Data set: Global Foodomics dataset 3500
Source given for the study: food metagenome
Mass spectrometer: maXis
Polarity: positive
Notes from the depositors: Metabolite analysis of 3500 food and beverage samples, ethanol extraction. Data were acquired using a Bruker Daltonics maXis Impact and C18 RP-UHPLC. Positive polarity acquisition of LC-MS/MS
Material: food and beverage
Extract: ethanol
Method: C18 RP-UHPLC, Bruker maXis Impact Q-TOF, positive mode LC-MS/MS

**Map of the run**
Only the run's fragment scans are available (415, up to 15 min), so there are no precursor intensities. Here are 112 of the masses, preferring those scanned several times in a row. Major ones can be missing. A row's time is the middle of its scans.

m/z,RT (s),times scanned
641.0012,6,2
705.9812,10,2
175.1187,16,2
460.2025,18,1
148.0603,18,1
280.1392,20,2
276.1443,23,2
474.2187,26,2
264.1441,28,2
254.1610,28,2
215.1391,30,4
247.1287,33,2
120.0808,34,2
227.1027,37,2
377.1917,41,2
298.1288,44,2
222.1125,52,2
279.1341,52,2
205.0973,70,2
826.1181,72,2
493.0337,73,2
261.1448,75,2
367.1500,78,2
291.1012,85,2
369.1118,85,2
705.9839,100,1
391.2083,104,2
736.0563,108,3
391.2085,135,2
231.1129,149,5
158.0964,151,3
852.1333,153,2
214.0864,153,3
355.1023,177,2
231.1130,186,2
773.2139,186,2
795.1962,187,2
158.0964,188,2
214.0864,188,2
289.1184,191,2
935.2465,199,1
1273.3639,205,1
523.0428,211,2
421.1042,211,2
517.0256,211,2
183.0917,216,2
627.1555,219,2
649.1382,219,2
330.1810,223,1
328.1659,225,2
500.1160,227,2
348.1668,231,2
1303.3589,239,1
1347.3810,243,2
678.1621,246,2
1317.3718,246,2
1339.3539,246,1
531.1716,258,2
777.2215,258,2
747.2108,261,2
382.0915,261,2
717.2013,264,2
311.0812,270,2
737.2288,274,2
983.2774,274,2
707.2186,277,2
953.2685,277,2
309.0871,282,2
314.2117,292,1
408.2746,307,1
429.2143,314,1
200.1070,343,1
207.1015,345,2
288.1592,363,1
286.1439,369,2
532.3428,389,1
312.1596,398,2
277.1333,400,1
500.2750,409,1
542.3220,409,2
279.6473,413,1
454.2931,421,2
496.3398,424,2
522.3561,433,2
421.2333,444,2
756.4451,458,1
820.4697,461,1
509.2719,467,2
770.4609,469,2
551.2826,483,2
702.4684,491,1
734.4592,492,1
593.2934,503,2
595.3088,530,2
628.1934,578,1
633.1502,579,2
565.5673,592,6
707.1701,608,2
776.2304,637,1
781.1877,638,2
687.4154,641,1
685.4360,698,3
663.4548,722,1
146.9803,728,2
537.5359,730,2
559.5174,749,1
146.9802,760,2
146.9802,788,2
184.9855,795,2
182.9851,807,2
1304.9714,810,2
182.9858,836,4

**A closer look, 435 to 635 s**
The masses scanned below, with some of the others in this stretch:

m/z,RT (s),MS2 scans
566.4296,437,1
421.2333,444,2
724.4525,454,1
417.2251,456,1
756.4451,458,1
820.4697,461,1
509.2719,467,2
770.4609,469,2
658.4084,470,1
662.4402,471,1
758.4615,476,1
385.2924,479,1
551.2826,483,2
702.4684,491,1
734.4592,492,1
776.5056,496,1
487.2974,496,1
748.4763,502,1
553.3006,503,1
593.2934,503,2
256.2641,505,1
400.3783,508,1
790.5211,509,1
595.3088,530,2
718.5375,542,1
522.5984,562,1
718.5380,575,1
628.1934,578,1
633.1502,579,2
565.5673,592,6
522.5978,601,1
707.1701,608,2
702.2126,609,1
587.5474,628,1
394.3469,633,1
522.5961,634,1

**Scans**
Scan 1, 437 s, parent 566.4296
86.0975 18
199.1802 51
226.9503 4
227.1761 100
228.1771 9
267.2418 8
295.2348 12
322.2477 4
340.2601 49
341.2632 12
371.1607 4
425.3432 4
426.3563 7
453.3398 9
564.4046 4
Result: Ion C30H56N5O5+, likely [M+H]+ of C30H55N5O5; structure open.
Chance of each structure for C30H55N5O5 [M+H]+: CC(C)CC1NC(=O)C(CC(C)C)NC(=O)C(CC(C)C)NC(=O)C(CC(C)C)NC(=O)C(CC(C)C)NC1=O: 0.19 | Viscumamide, CCC(C)C1NC(=O)C(CC(C)C)NC(=O)C(C(C)CC)NC(=O)C(CC(C)C)NC(=O)C(CC(C)C)NC1=O: 0.13 | Clavatustide C, CCC(C)C1NC(=O)C(CC(C)C)NC(=O)C(CC(C)C)NC(=O)C(CC(C)C)NC(=O)C(C(C)CC)NC1=O: 0.07 | Cyclo-(L-Ile-Leu-Leu-Leu-Leu), CCC(C)C1NC(=O)C(CC(C)C)NC(=O)C(CC(C)C)NC(=O)C(CC(C)C)NC(=O)C(CC(C)C)NC1=O: 0.07 | not listed: 0.54
Peak assignments: 199.1802 C11H23N2O+ | 227.1761 C12H23N2O2+ | 295.2348 C12H31N4O4+ | 322.2477 C18H32N3O2+ | 340.2601 C18H34N3O3+

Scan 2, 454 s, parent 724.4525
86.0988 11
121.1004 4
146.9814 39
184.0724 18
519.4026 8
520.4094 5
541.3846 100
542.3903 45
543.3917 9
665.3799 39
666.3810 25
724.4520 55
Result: Formula candidates: C37H68NNaO9P+ 0.22. Precursor loses C3H9N to 665.3799.

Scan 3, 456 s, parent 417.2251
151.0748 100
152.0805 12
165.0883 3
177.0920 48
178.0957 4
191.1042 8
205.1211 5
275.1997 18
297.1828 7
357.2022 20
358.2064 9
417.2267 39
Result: [M+Na]+ of C22H34O6; probably CCCCCC(CC(CCc1ccc(OC)c(OC)c1)OC(C)=O)OC(C)=O or a near isomer.
Peak assignments: 151.0748 C9H11O2+ | 191.1042 C10H16NaO2+ | 275.1997 C18H27O2+ | 297.1828 C18H26NaO2+ | 357.2022 C20H30NaO4+ | 417.2267 precursor

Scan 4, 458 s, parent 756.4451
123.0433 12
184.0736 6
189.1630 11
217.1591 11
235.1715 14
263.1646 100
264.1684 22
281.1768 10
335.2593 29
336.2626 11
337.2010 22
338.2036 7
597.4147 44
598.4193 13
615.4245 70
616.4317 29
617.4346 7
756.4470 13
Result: Precursor loses C2H8NO4P to 615.4245.

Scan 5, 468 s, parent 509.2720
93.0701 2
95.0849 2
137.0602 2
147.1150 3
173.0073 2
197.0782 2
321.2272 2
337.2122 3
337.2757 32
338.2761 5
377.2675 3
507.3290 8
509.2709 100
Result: By mass alone: 137.0602 C8H9O2+, 93.0701 C7H9+.

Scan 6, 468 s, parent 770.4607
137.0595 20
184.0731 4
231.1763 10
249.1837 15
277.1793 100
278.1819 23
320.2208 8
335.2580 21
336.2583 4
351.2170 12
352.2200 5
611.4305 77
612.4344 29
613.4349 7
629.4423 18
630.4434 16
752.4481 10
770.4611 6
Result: Precursor loses H2O to 752.4481, C2H8NO4P to 629.4423.

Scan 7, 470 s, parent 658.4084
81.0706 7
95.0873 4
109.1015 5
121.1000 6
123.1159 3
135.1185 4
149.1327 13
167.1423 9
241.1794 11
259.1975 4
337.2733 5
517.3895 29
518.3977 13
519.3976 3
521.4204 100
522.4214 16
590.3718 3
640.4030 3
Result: Tentative composition C34H61NO9P+.
Peak assignments: 81.0706 C6H9+ | 109.1015 C8H13+ | 149.1327 C11H17+ | 167.1423 C11H19O+ | 241.1794 C14H25O3+ | 337.2733 C21H37O3+ | 517.3895 C32H53O5+ | 518.3977 C28H57NO5P+ | 521.4204 C32H57O5+

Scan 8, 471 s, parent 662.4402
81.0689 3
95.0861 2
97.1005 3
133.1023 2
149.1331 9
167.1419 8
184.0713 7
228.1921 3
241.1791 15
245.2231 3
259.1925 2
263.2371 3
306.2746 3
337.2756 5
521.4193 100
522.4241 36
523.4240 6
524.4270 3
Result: Tentative composition C34H65NO9P+.
Peak assignments: 149.1331 C11H17+ | 241.1791 C14H25O3+ | 521.4193 C32H57O5+

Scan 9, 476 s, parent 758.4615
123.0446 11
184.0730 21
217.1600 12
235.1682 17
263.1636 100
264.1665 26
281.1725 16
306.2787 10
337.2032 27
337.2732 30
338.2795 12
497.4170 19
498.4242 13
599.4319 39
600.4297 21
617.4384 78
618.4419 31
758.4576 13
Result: Tentative composition C39H69NO11P+.
Peak assignments: 123.0446 C7H7O2+ | 184.0730 C5H15NO4P+ | 235.1682 C15H23O2+ | 263.1636 C16H23O3+ | 306.2787 C20H36NO+ | 337.2032 C22H27NO2+• | 337.2732 C21H37O3+ | 599.4319 C37H59O6+ | 758.4576 precursor

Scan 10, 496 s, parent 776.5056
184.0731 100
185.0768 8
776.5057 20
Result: Tentative composition C40H75NO11P+.
Chance of each structure for C40H74NO11P [M+H]+: CCCCCCCCCCCCCC(=O)OCC(COP(=O)([O-])OCC[N+](C)(C)C)OC(=O)CC=CCC1C(O)CC(O)C1C=CC(O)CCCCC: 0.07 | CCCCCCCCCCCCCC(=O)OC(COC(=O)CC=CCC1C(O)CC(O)C1C=CC(O)CCCCC)COP(=O)([O-])OCC[N+](C)(C)C: 0.05 | not listed: 0.88
Peak assignments: 184.0731 C5H15NO4P+ | 776.5057 precursor

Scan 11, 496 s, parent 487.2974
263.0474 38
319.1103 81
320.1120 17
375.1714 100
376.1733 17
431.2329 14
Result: Tentatively CC(C)(C)c1cc2c(c(C(C)(C)C)c1)OP(=O)(O)Oc1c(cc(C(C)(C)C)cc1C(C)(C)C)C2 (C29H43O4P, [M+H]+).
Chance of each structure for C29H43O4P [M+H]+: CC(C)(C)c1cc2c(c(C(C)(C)C)c1)OP(=O)(O)Oc1c(cc(C(C)(C)C)cc1C(C)(C)C)C2: 0.54 | CC(C)(C)c1ccc2c(C(C)(C)C)c1Cc1c(C(C)(C)C)ccc(c1C(C)(C)C)OP(=O)(O)O2: 0.04 | COP1(=O)Oc2c(cc(C(C)(C)C)cc2C(C)(C)C)-c2cc(C(C)(C)C)cc(C(C)(C)C)c2O1: 0.04 | CC(C)(C)c1cc2c(c(C(C)(C)C)c1)Cc1c(cc(C(C)(C)C)cc1C(C)(C)C)OP(=O)(O)O2: 0.04 | not listed: 0.34
Peak assignments: 263.0474 C13H12O4P+ | 319.1103 C17H20O4P+ | 375.1714 C21H28O4P+ | 431.2329 C25H36O4P+

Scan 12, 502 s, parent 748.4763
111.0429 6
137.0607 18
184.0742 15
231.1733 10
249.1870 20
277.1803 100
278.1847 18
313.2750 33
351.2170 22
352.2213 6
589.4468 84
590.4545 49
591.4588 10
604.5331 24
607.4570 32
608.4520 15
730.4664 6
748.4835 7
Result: Tentative composition C38H71NO11P+.
Peak assignments: 184.0742 C5H15NO4P+ | 231.1733 C16H23O+ | 277.1803 C17H25O3+ | 351.2170 C20H31O5+ | 589.4468 C36H61O6+ | 590.4545 C32H65NO6P+ | 607.4570 C36H63O7+ | 608.4520 C35H62NO7+ | 730.4664 C38H69NO10P+ | 748.4835 precursor

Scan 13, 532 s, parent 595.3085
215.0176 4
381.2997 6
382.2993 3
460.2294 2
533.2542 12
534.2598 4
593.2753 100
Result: Tentative composition C29H48NaO11+. A better scan would help confirm this. Some main peaks are unassigned, so the spectrum may be mixed.

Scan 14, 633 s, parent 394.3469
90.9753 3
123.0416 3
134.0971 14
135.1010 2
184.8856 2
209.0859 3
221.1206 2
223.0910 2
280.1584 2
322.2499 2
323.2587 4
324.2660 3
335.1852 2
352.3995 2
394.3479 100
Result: Tentatively DODPA, CC(C)(C)CC(C)(C)c1ccc(Nc2ccc(C(C)(C)CC(C)(C)C)cc2)cc1 (C28H43N, [M+H]+).

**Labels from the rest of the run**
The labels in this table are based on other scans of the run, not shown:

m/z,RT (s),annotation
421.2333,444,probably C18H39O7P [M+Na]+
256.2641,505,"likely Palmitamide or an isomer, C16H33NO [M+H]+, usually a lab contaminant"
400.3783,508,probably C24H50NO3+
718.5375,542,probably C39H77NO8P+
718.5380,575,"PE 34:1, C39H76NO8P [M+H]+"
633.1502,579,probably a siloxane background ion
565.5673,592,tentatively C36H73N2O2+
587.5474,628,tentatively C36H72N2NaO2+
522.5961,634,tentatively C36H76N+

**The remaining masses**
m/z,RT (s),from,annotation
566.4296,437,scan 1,probably C30H55N5O5 [M+H]+
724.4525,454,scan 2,not assigned
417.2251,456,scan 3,"likely CCCCCC(CC(CCc1ccc(OC)c(OC)c1)OC(C)=O)OC(C)=O or an isomer, C22H34O6 [M+Na]+"
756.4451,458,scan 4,not assigned
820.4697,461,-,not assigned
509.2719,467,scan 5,not assigned
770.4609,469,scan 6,not assigned
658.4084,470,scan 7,tentatively C34H61NO9P+
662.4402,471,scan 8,tentatively C34H65NO9P+
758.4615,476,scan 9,tentatively C39H69NO11P+
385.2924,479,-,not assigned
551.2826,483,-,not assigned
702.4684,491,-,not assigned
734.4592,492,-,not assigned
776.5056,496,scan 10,tentatively C40H75NO11P+
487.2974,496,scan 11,"tentatively CC(C)(C)c1cc2c(c(C(C)(C)C)c1)OP(=O)(O)Oc1c(cc(C(C)(C)C)cc1C(C)(C)C)C2, C29H43O4P [M+H]+, usually a lab contaminant"
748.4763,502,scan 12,tentatively C38H71NO11P+
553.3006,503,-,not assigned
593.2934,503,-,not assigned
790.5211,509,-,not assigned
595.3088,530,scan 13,tentatively C29H48NaO11+ (the spectrum may be mixed)
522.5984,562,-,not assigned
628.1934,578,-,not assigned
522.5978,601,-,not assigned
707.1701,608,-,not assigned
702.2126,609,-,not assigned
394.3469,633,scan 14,"tentatively DODPA, C28H43N [M+H]+, usually a lab contaminant"